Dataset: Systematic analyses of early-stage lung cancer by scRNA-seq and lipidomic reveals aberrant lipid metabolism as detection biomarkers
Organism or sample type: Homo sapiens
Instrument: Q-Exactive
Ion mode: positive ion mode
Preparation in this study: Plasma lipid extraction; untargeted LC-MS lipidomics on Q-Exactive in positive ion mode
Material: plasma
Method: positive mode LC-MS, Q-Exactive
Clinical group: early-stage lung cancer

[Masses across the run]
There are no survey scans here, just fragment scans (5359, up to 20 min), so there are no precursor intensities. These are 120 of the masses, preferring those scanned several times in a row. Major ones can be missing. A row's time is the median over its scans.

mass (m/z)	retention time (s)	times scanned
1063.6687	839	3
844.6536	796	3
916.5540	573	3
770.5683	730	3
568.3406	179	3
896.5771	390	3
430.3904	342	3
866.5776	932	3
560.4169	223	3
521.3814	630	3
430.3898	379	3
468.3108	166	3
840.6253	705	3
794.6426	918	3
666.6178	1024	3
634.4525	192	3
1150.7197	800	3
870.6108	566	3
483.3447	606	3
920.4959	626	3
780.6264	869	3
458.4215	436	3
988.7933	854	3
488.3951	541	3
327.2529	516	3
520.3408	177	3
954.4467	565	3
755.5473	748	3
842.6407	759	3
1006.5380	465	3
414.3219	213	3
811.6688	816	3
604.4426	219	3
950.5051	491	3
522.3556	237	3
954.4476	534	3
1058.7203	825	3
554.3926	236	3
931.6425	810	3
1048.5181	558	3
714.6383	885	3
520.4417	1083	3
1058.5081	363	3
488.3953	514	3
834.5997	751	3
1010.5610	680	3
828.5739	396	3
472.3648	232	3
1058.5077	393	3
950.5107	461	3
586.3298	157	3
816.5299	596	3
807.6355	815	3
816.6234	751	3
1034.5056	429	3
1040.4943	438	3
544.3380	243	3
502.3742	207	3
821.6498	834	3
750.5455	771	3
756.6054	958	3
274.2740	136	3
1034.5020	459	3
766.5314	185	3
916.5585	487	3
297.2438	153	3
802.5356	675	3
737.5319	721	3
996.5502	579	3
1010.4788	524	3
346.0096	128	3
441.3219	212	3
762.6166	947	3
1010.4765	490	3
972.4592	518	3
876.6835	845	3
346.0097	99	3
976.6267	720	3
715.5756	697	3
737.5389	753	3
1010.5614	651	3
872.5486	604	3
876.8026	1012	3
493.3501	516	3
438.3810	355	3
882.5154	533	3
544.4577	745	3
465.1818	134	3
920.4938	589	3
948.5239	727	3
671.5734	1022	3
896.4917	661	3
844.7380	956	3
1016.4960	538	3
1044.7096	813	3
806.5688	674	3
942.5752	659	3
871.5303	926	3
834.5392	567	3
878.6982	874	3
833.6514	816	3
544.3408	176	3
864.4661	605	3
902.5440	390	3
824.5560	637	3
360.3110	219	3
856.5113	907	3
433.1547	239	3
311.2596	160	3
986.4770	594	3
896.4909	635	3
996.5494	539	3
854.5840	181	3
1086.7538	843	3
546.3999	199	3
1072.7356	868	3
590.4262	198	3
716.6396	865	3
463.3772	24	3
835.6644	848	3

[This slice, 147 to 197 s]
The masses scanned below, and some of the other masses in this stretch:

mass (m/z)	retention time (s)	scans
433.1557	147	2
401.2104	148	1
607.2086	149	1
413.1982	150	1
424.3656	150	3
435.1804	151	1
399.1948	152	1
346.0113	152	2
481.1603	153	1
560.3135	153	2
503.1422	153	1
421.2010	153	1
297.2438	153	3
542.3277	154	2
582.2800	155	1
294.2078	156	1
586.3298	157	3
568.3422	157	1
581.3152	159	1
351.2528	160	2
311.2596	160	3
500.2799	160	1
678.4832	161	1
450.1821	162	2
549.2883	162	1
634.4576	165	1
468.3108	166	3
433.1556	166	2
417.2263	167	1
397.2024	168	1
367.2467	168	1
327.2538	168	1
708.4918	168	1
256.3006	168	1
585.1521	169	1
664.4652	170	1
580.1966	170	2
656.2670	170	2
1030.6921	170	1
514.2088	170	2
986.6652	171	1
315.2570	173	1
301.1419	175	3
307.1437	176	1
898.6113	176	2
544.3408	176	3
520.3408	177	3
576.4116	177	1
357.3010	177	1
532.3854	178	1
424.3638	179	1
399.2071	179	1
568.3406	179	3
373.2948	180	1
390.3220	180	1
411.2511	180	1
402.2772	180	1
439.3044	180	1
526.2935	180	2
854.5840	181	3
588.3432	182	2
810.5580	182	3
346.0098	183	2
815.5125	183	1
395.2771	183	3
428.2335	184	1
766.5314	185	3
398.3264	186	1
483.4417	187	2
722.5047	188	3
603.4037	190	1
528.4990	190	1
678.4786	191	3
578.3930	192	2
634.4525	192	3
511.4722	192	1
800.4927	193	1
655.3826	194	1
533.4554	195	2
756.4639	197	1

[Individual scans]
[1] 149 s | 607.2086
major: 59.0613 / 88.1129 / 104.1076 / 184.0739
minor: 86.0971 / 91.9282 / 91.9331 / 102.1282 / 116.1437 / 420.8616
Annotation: Low-mass fragments fit 104.1076 C5H14NO+, 102.1282 C6H16N+, 88.1129 C5H14N+, 86.0971 C5H12N+, 59.0613 C2H7N2+.

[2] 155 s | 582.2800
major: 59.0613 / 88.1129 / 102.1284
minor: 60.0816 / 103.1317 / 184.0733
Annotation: Low-mass fragments fit 102.1284 C6H16N+, 88.1129 C5H14N+, 59.0613 C2H7N2+.

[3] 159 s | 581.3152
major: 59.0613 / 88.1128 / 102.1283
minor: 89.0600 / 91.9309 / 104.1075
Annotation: Low-mass fragments fit 102.1283 C6H16N+, 88.1128 C5H14N+, 59.0613 C2H7N2+.

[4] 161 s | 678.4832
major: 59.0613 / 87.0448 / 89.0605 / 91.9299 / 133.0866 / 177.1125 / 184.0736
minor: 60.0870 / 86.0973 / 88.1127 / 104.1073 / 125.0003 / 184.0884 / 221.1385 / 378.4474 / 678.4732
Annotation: Low-mass fragments fit 104.1073 C5H14NO+, 89.0605 C4H9O2+, 88.1127 C5H14N+, 87.0448 C4H7O2+, 86.0973 C5H12N+, 59.0613 C2H7N2+.

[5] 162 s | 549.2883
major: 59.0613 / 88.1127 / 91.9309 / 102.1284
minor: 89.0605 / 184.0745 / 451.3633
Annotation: Low-mass fragments fit 102.1284 C6H16N+, 88.1127 C5H14N+, 59.0613 C2H7N2+.

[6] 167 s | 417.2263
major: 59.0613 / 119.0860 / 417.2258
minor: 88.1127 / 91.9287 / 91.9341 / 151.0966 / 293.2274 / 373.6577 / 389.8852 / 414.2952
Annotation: Low-mass fragments fit 119.0860 C9H11+, 88.1127 C5H14N+, 59.0613 C2H7N2+.

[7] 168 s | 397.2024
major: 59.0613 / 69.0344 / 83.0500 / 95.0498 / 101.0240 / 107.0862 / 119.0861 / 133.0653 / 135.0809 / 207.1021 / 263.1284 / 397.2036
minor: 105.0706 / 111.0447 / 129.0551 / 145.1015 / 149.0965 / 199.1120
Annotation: Ion C24H29O5+, likely [M+H]+ of C24H28O5; structure open.
Annotated peaks: 397.2036: C24H29O5+ (precursor); 263.1284: C15H19O4+; 207.1021: C12H15O3+; 199.1120: C14H15O+; 149.0965: C10H13O+; 145.1015: C11H13+; 135.0809: C9H11O+; 133.0653: C9H9O+; 129.0551: C6H9O3+; 119.0861: C9H11+; 111.0447: C6H7O2+; 107.0862: C8H11+; 105.0706: C8H9+; 101.0240: C4H5O3+; 95.0498: C6H7O+; 83.0500: C5H7O+; 69.0344: C4H5O+

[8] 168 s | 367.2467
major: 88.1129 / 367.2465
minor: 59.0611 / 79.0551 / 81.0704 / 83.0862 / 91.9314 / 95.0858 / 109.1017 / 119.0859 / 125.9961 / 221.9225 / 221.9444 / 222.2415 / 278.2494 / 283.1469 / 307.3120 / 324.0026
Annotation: Tentative composition C19H36NaO5+. Another ion of the same compound would help confirm this.

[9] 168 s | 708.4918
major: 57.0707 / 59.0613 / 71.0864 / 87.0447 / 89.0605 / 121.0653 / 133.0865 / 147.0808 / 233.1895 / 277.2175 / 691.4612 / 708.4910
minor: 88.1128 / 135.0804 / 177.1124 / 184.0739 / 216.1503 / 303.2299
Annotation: Tentative composition C36H70NO12+.
Annotated peaks: 708.4910: C36H70NO12+ (precursor); 691.4612: C36H67O12+; 277.2175: C18H29O2+; 177.1124: C8H17O4+; 147.0808: C10H11O+; 135.0804: C9H11O+; 133.0865: C6H13O3+; 121.0653: C8H9O+; 89.0605: C4H9O2+; 87.0447: C4H7O2+; 71.0864: C5H11+; 57.0707: C4H9+
Chance of each structure for C36H66O12 [M+NH4]+: Octoxynol-11, CC(C)(C)CC(C)(C)c1ccc(OCCOCCOCCOCCOCCOCCOCCOCCOCCOCCOCCO)cc1 (44%); CCCCCCCCc1ccc(OCCOCCOCCOCCOCCOCCOCCOCCOCCOCCOCCO)cc1 (4%); not listed (52%)

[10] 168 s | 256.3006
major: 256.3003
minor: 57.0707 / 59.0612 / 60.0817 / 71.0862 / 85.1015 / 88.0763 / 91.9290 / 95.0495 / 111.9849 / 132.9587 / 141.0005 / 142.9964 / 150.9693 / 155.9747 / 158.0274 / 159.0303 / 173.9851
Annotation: Composition C17H38N+; not identified further. This scan alone may not settle the call.

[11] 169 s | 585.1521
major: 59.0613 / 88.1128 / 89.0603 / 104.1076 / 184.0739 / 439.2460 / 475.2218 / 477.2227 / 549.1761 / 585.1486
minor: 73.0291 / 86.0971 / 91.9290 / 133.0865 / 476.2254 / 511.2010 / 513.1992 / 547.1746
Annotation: Losses from the precursor: HCl to 549.1761. Low-mass fragments fit 104.1076 C5H14NO+, 89.0603 C4H9O2+, 88.1128 C5H14N+, 73.0291 C3H5O2+, 59.0613 C2H7N2+.

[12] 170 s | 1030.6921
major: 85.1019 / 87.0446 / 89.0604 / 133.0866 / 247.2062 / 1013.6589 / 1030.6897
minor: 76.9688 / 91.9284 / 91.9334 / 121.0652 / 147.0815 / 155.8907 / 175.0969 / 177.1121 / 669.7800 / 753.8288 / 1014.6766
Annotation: [M+NH4]+ of C51H96O19; best candidate, uncertain: CCCCCCCCCc1ccc(OCCOCCOCCOCCOCCOCCOCCOCCOCCOCCOCCOCCOCCOCCOCCOCCOCCOCCO)cc1.
Annotated peaks: 1030.6897: C51H100NO19+ (precursor); 247.2062: C17H27O+; 177.1121: C8H17O4+; 175.0969: C8H15O4+; 147.0815: C10H11O+; 133.0866: C6H13O3+; 121.0652: C8H9O+; 89.0604: C4H9O2+; 87.0446: C4H7O2+; 85.1019: C6H13+
Chance of each structure for C51H96O19 [M+NH4]+: CCCCCCCCCc1ccc(OCCOCCOCCOCCOCCOCCOCCOCCOCCOCCOCCOCCOCCOCCOCCOCCOCCOCCO)cc1 (66%); not listed (34%)

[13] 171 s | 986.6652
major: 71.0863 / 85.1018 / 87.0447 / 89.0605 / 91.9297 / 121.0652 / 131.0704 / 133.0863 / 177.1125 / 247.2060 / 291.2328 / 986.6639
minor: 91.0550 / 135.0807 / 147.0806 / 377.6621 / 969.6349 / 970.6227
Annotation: [M+NH4]+ of C49H92O18; a weak lead is CCCCCCCCCc1ccc(OCCOCCOCCOCCOCCOCCOCCOCCOCCOCCOCCOCCOCCOCCOCCOCCOCCO)cc1 or something close to it. Class: Phenol ethers.
Annotated peaks: 986.6639: C49H96NO18+ (precursor); 969.6349: C49H93O18+; 291.2328: C19H31O2+; 247.2060: C17H27O+; 177.1125: C8H17O4+; 147.0806: C10H11O+; 135.0807: C9H11O+; 133.0863: C6H13O3+; 131.0704: C6H11O3+; 121.0652: C8H9O+; 91.0550: C7H7+; 89.0605: C4H9O2+; 87.0447: C4H7O2+; 85.1018: C6H13+; 71.0863: C5H11+
Chance of each structure for C49H92O18 [M+NH4]+: CCCCCCCCCc1ccc(OCCOCCOCCOCCOCCOCCOCCOCCOCCOCCOCCOCCOCCOCCOCCOCCOCCO)cc1 (37%); CCCCCCC(C)(C)c1ccc(OCCOCCOCCOCCOCCOCCOCCOCCOCCOCCOCCOCCOCCOCCOCCOCCOCCO)cc1 (8%); CCCCCC(C)(CC)c1ccc(OCCOCCOCCOCCOCCOCCOCCOCCOCCOCCOCCOCCOCCOCCOCCOCCOCCO)cc1 (7%); not listed (48%)

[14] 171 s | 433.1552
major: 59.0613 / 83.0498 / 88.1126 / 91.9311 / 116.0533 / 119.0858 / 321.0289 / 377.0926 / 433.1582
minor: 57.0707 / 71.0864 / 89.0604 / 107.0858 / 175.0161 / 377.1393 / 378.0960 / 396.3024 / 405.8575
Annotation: Losses from the precursor: C4H8 to 377.0926. Low-mass fragments fit 119.0858 C9H11+, 107.0858 C8H11+, 89.0604 C4H9O2+, 88.1126 C5H14N+, 71.0864 C5H11+, 59.0613 C2H7N2+, 57.0707 C4H9+. Candidate ion formulas, none certain: C20H25N4O5S+, score 0.08.

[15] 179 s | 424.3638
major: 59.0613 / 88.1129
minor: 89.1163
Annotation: Tentative composition C22H50NO6+. Class: Organooxygen compounds. This scan alone may not settle the call.

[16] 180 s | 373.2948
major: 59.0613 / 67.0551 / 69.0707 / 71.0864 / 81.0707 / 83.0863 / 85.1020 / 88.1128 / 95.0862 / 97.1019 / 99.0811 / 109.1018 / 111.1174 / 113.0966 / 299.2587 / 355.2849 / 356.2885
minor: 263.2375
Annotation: A weak lead: MG 18:1;O, C21H40O5, [M+H]+.
Annotated peaks: 355.2849: C21H39O4+; 299.2587: C18H35O3+; 263.2375: C18H31O+; 113.0966: C7H13O+; 111.1174: C8H15+; 109.1018: C8H13+; 99.0811: C6H11O+; 97.1019: C7H13+; 95.0862: C7H11+; 85.1020: C6H13+; 83.0863: C6H11+; 81.0707: C6H9+; 71.0864: C5H11+; 69.0707: C5H9+; 67.0551: C5H7+

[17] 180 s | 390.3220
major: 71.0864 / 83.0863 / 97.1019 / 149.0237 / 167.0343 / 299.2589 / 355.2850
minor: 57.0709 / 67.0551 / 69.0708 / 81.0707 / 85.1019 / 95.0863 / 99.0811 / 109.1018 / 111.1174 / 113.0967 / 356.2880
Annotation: Appears at about the same time as scan 16, and together they fit one molecule, C21H40O5, as [M+H]+ there and [M+NH4]+ here. So this ion is probably C21H44NO5+.

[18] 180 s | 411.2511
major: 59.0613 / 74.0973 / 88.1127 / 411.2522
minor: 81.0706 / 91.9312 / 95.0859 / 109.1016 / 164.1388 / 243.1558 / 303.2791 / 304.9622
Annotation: Comes out with scan 16, and the two masses fit one molecule, C21H40O5, as [M+H]+ there and [M+K]+ here. The ion is then C21H40KO5+.

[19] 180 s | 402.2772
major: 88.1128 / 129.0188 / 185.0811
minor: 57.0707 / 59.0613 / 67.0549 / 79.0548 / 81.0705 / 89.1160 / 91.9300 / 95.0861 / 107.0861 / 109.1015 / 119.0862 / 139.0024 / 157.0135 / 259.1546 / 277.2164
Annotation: Low-mass fragments fit 88.1128 C5H14N+, 59.0613 C2H7N2+.

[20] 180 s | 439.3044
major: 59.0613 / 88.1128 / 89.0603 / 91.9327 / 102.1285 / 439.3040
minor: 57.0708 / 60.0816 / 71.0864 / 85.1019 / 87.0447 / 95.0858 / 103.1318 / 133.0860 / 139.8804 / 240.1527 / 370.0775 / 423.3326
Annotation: Low-mass fragments fit 102.1285 C6H16N+, 89.0603 C4H9O2+, 88.1128 C5H14N+, 87.0447 C4H7O2+, 71.0864 C5H11+, 59.0613 C2H7N2+.

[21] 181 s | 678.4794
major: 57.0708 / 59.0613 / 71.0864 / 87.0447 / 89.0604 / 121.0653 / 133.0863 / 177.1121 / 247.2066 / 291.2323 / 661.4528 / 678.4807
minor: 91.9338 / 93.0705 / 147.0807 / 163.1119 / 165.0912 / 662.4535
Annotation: Ion C35H68NO11+, likely [M+NH4]+ of C35H64O11; structure open. Class: Phenol ethers.
Annotated peaks: 678.4807: C35H68NO11+ (precursor); 661.4528: C35H65O11+; 291.2323: C19H31O2+; 247.2066: C17H27O+; 177.1121: C8H17O4+; 165.0912: C10H13O2+; 163.1119: C11H15O+; 147.0807: C10H11O+; 133.0863: C6H13O3+; 121.0653: C8H9O+; 93.0705: C7H9+; 89.0604: C4H9O2+; 87.0447: C4H7O2+; 71.0864: C5H11+; 57.0708: C4H9+
Chance of each structure for C35H64O11 [M+NH4]+: CCCCCCCCCc1ccc(OCCOCCOCCOCCOCCOCCOCCOCCOCCOCCO)cc1 (29%); CCCCCCC(C)(C)c1ccc(OCCOCCOCCOCCOCCOCCOCCOCCOCCOCCO)cc1 (14%); CC(C)C(C)CC(C)(C)c1ccc(OCCOCCOCCOCCOCCOCCOCCOCCOCCOCCO)cc1 (6%); CC(C)CCCCCCc1ccc(OCCOCCOCCOCCOCCOCCOCCOCCOCCOCCO)cc1 (3%); not listed (48%)

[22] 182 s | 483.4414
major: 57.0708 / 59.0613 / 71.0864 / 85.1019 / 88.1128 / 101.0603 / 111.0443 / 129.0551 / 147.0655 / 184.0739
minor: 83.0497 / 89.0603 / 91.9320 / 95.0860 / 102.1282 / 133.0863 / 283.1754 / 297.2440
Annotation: Ion C30H59O4+, likely [M+H]+ of C30H58O4; structure open. Class: Fatty Acyls. This scan alone may not settle the call.
Annotated peaks: 297.2440: C18H33O3+; 147.0655: C6H11O4+; 129.0551: C6H9O3+; 111.0443: C6H7O2+; 101.0603: C5H9O2+; 85.1019: C6H13+; 71.0864: C5H11+; 57.0708: C4H9+
Chance of each structure for C30H58O4 [M+H]+: bis(10-methylundecyl) hexanedioate, CC(C)CCCCCCCCCOC(=O)CCCCC(=O)OCCCCCCCCCC(C)C (19%); didodecyl hexanedioate, CCCCCCCCCCCCOC(=O)CCCCC(=O)OCCCCCCCCCCCC (7%); bis(2-ethyldecyl) hexanedioate, CCCCCCCCC(CC)COC(=O)CCCCC(=O)OCC(CC)CCCCCCCC (4%); bis(2-butyloctyl) hexanedioate, CCCCCCC(CCCC)COC(=O)CCCCC(=O)OCC(CCCC)CCCCCC (4%); not listed (66%)

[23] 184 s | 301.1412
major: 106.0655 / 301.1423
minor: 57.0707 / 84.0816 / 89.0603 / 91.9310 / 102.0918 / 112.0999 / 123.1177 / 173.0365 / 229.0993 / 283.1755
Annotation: Low-mass fragments fit 123.1177 C9H15+, 106.0655 C7H8N+, 89.0603 C4H9O2+, 84.0816 C5H10N+, 57.0707 C4H9+.

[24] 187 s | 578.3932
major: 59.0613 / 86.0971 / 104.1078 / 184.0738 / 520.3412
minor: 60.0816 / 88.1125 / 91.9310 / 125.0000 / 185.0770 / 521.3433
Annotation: Low-mass fragments fit 104.1078 C5H14NO+, 86.0971 C5H12N+, 59.0613 C2H7N2+.

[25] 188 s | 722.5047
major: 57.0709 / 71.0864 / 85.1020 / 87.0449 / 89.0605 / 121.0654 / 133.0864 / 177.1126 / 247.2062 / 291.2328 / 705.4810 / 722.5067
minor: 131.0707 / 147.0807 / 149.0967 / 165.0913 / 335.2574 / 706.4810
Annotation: [M+NH4]+ of C37H68O12; a weak lead is CCCCCCCCCc1ccc(OCCOCCOCCOCCOCCOCCOCCOCCOCCOCCOCCO)cc1 or something close to it. Class: Phenol ethers.
Annotated peaks: 722.5067: C37H72NO12+ (precursor); 706.4810: C36H68NO12+; 705.4810: C37H69O12+; 335.2574: C21H35O3+; 291.2328: C19H31O2+; 247.2062: C17H27O+; 177.1126: C8H17O4+; 165.0913: C10H13O2+; 149.0967: C10H13O+; 147.0807: C10H11O+; 133.0864: C6H13O3+; 131.0707: C6H11O3+; 121.0654: C8H9O+; 89.0605: C4H9O2+; 87.0449: C4H7O2+; 85.1020: C6H13+; 71.0864: C5H11+; 57.0709: C4H9+
Chance of each structure for C37H68O12 [M+NH4]+: CCCCCCCCCc1ccc(OCCOCCOCCOCCOCCOCCOCCOCCOCCOCCOCCO)cc1 (37%); CCCCCCC(C)(C)c1ccc(OCCOCCOCCOCCOCCOCCOCCOCCOCCOCCOCCO)cc1 (11%); CCC(C)CCC(CC)c1ccc(OCCOCCOCCOCCOCCOCCOCCOCCOCCOCCOCCO)cc1 (6%); not listed (46%)

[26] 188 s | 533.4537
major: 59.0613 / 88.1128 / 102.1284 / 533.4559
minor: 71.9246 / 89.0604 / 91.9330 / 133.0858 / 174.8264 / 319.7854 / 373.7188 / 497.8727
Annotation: Composition C32H62NaO4+; not identified further. Another ion of the same compound would help confirm this. Much of the strong signal is not assigned to this ion.

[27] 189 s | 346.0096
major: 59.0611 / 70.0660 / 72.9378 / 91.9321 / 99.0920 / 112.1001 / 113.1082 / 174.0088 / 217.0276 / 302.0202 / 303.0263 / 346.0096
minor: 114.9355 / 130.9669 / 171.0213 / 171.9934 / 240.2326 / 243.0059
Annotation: Likely iron adduct ion: FeC10H14N2O8+.

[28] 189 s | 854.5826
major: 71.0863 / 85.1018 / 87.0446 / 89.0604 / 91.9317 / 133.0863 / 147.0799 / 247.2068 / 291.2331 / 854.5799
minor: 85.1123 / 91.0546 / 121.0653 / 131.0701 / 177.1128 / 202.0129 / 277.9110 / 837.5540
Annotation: [M+NH4]+ of C43H80O15; a weak lead is CCCCCCCCCc1ccc(OCCOCCOCCOCCOCCOCCOCCOCCOCCOCCOCCOCCOCCOCCO)cc1 or something close to it.
Annotated peaks: 854.5799: C43H84NO15+ (precursor); 291.2331: C19H31O2+; 247.2068: C17H27O+; 177.1128: C8H17O4+; 133.0863: C6H13O3+; 131.0701: C6H11O3+; 121.0653: C8H9O+; 91.0546: C7H7+; 89.0604: C4H9O2+; 87.0446: C4H7O2+; 85.1018: C6H13+; 71.0863: C5H11+
Chance of each structure for C43H80O15 [M+NH4]+: CCCCCCCCCc1ccc(OCCOCCOCCOCCOCCOCCOCCOCCOCCOCCOCCOCCOCCOCCO)cc1 (33%); CCC(C)CCC(CC)c1ccc(OCCOCCOCCOCCOCCOCCOCCOCCOCCOCCOCCOCCOCCOCCO)cc1 (6%); CCCCCCC(C)(C)c1ccc(OCCOCCOCCOCCOCCOCCOCCOCCOCCOCCOCCOCCOCCOCCO)cc1 (4%); not listed (57%)

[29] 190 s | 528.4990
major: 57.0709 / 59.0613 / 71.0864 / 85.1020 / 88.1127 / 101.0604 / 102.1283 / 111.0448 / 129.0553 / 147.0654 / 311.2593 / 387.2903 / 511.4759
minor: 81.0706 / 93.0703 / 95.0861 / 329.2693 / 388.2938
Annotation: Ion C32H66NO4+, likely [M+NH4]+ of C32H62O4; structure open. Class: Fatty Acyls.
Annotated peaks: 511.4759: C32H63O4+; 329.2693: C19H37O4+; 147.0654: C6H11O4+; 129.0553: C6H9O3+; 111.0448: C6H7O2+; 101.0604: C5H9O2+; 95.0861: C7H11+; 93.0703: C7H9+; 85.1020: C6H13+; 81.0706: C6H9+; 71.0864: C5H11+; 57.0709: C4H9+
Chance of each structure for C32H62O4 [M+NH4]+: bis(11-methyldodecyl) hexanedioate, CC(C)CCCCCCCCCCOC(=O)CCCCC(=O)OCCCCCCCCCCC(C)C (16%); ditridecyl hexanedioate, CCCCCCCCCCCCCOC(=O)CCCCC(=O)OCCCCCCCCCCCCC (12%); not listed (72%)

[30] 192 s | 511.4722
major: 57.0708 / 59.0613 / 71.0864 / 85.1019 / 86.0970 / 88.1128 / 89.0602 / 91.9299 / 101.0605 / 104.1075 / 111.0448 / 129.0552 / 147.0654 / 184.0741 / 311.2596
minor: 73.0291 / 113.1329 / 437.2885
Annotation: Low-mass fragments fit 113.1329 C8H17+, 104.1075 C5H14NO+, 89.0602 C4H9O2+, 88.1128 C5H14N+, 86.0970 C5H12N+, 85.1019 C6H13+, 73.0291 C3H5O2+, 71.0864 C5H11+, 59.0613 C2H7N2+, 57.0708 C4H9+.

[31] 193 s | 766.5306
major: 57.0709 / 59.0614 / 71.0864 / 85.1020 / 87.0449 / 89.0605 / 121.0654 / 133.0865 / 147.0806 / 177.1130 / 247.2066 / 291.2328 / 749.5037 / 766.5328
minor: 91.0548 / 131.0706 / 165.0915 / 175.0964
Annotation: [M+NH4]+ of C39H72O13; a weak lead is CCCCCCCCCc1ccc(OCCOCCOCCOCCOCCOCCOCCOCCOCCOCCOCCOCCO)cc1 or something close to it.
Annotated peaks: 766.5328: C39H76NO13+ (precursor); 749.5037: C39H73O13+; 291.2328: C19H31O2+; 247.2066: C17H27O+; 177.1130: C8H17O4+; 175.0964: C8H15O4+; 165.0915: C10H13O2+; 147.0806: C10H11O+; 133.0865: C6H13O3+; 131.0706: C6H11O3+; 121.0654: C8H9O+; 91.0548: C7H7+; 89.0605: C4H9O2+; 87.0449: C4H7O2+; 85.1020: C6H13+; 71.0864: C5H11+; 57.0709: C4H9+
Chance of each structure for C39H72O13 [M+NH4]+: CCCCCCCCCc1ccc(OCCOCCOCCOCCOCCOCCOCCOCCOCCOCCOCCOCCO)cc1 (33%); CCCCCCC(C)(C)c1ccc(OCCOCCOCCOCCOCCOCCOCCOCCOCCOCCOCCOCCO)cc1 (4%); not listed (63%)

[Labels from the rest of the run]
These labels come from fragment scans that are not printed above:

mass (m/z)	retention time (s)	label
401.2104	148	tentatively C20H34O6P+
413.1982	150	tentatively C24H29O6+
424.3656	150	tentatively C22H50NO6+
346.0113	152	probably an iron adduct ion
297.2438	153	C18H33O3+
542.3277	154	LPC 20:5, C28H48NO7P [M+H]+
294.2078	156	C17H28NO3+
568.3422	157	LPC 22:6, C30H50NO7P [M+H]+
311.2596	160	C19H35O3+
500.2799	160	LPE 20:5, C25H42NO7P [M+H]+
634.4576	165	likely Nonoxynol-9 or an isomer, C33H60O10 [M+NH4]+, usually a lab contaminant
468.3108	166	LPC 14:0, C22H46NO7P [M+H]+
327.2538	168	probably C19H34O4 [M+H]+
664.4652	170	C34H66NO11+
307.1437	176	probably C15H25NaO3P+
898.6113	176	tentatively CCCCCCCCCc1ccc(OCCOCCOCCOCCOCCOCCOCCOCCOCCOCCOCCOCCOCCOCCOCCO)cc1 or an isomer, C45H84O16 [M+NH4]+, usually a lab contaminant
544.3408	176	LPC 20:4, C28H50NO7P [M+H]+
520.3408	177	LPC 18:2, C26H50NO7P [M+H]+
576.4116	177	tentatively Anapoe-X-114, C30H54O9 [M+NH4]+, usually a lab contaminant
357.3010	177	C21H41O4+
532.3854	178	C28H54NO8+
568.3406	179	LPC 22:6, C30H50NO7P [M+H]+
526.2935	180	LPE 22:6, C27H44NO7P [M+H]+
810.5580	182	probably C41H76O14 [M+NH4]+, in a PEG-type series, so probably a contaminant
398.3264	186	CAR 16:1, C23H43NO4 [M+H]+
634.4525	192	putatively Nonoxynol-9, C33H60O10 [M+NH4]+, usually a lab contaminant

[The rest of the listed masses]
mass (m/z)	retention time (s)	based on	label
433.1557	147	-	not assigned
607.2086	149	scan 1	not assigned
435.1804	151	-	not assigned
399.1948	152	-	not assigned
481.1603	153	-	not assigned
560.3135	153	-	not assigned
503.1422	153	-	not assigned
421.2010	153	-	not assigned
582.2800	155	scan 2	not assigned
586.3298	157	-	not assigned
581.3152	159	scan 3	not assigned
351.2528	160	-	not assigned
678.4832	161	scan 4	not assigned
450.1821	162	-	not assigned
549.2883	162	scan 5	not assigned
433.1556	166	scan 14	not assigned
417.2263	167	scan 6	not assigned
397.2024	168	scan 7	probably C24H28O5 [M+H]+
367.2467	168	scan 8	tentatively C19H36NaO5+
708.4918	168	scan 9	tentatively C36H70NO12+
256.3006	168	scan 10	probably C17H38N+
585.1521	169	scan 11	not assigned
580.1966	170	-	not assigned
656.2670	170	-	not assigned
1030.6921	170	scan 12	tentatively CCCCCCCCCc1ccc(OCCOCCOCCOCCOCCOCCOCCOCCOCCOCCOCCOCCOCCOCCOCCOCCOCCOCCO)cc1, C51H96O19 [M+NH4]+, usually a lab contaminant
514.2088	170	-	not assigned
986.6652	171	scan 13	tentatively CCCCCCCCCc1ccc(OCCOCCOCCOCCOCCOCCOCCOCCOCCOCCOCCOCCOCCOCCOCCOCCOCCO)cc1 or an isomer, C49H92O18 [M+NH4]+, usually a lab contaminant
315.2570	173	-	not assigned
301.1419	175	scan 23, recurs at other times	not assigned (perhaps background, or a peak's tail)
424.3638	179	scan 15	tentatively C22H50NO6+
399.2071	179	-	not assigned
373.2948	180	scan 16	tentatively MG 18:1;O, C21H40O5 [M+H]+
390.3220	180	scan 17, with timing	probably [M+NH4]+ of the molecule that gives 373.2948 (tentatively MG 18:1;O)
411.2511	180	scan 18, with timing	probably [M+K]+ of the molecule that gives 373.2948 (tentatively MG 18:1;O)
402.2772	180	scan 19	not assigned
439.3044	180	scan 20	not assigned
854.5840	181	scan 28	tentatively CCCCCCCCCc1ccc(OCCOCCOCCOCCOCCOCCOCCOCCOCCOCCOCCOCCOCCOCCO)cc1 or an isomer, C43H80O15 [M+NH4]+, usually a lab contaminant
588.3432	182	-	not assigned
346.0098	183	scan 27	probably an iron adduct ion
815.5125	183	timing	probably [M+Na]+ of the molecule that gives 810.5580 (C41H76O14), in a PEG-type series, so probably a contaminant
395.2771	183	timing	probably [M+Na]+ of the molecule that gives 373.2948 (tentatively MG 18:1;O)
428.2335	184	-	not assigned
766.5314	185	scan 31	tentatively CCCCCCCCCc1ccc(OCCOCCOCCOCCOCCOCCOCCOCCOCCOCCOCCOCCO)cc1 or an isomer, C39H72O13 [M+NH4]+, usually a lab contaminant
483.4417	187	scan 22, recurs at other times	probably C30H58O4 [M+H]+ (perhaps background, or a peak's tail)
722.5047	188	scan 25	tentatively CCCCCCCCCc1ccc(OCCOCCOCCOCCOCCOCCOCCOCCOCCOCCOCCO)cc1 or an isomer, C37H68O12 [M+NH4]+, usually a lab contaminant
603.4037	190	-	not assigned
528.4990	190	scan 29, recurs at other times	probably C32H62O4 [M+NH4]+ (perhaps background, or a peak's tail)
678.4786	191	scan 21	probably C35H64O11 [M+NH4]+, in a PEG-type series, so probably a contaminant
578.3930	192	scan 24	not assigned
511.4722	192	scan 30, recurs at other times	not assigned (perhaps background, or a peak's tail)
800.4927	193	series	likely a PEG-type polymer or detergent, one of a series with steps of C2H4O
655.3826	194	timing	probably [M+K]+ of the molecule that gives 634.4525 (putatively Nonoxynol-9), usually a lab contaminant
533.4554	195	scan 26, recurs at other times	probably C32H62NaO4+ (the spectrum may be mixed) (perhaps background, or a peak's tail)
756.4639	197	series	likely a PEG-type polymer or detergent, one of a series with steps of C2H4O

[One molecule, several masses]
- At 180 s, 4 masses probably come from one molecule, tentatively MG 18:1;O (C21H40O5): 373.2948 [M+H]+, 395.2771 [M+Na]+, 390.3220 [M+NH4]+ and 411.2511 [M+K]+.
- At 182 s, 2 masses probably come from one molecule, C41H76O14, in a PEG-type series, so probably a contaminant: 810.5580 [M+NH4]+ and 815.5125 [M+Na]+.
- At 192 s, 2 masses probably come from one molecule, putatively Nonoxynol-9 (C33H60O10), usually a lab contaminant: 634.4525 [M+NH4]+ and 655.3826 [M+K]+.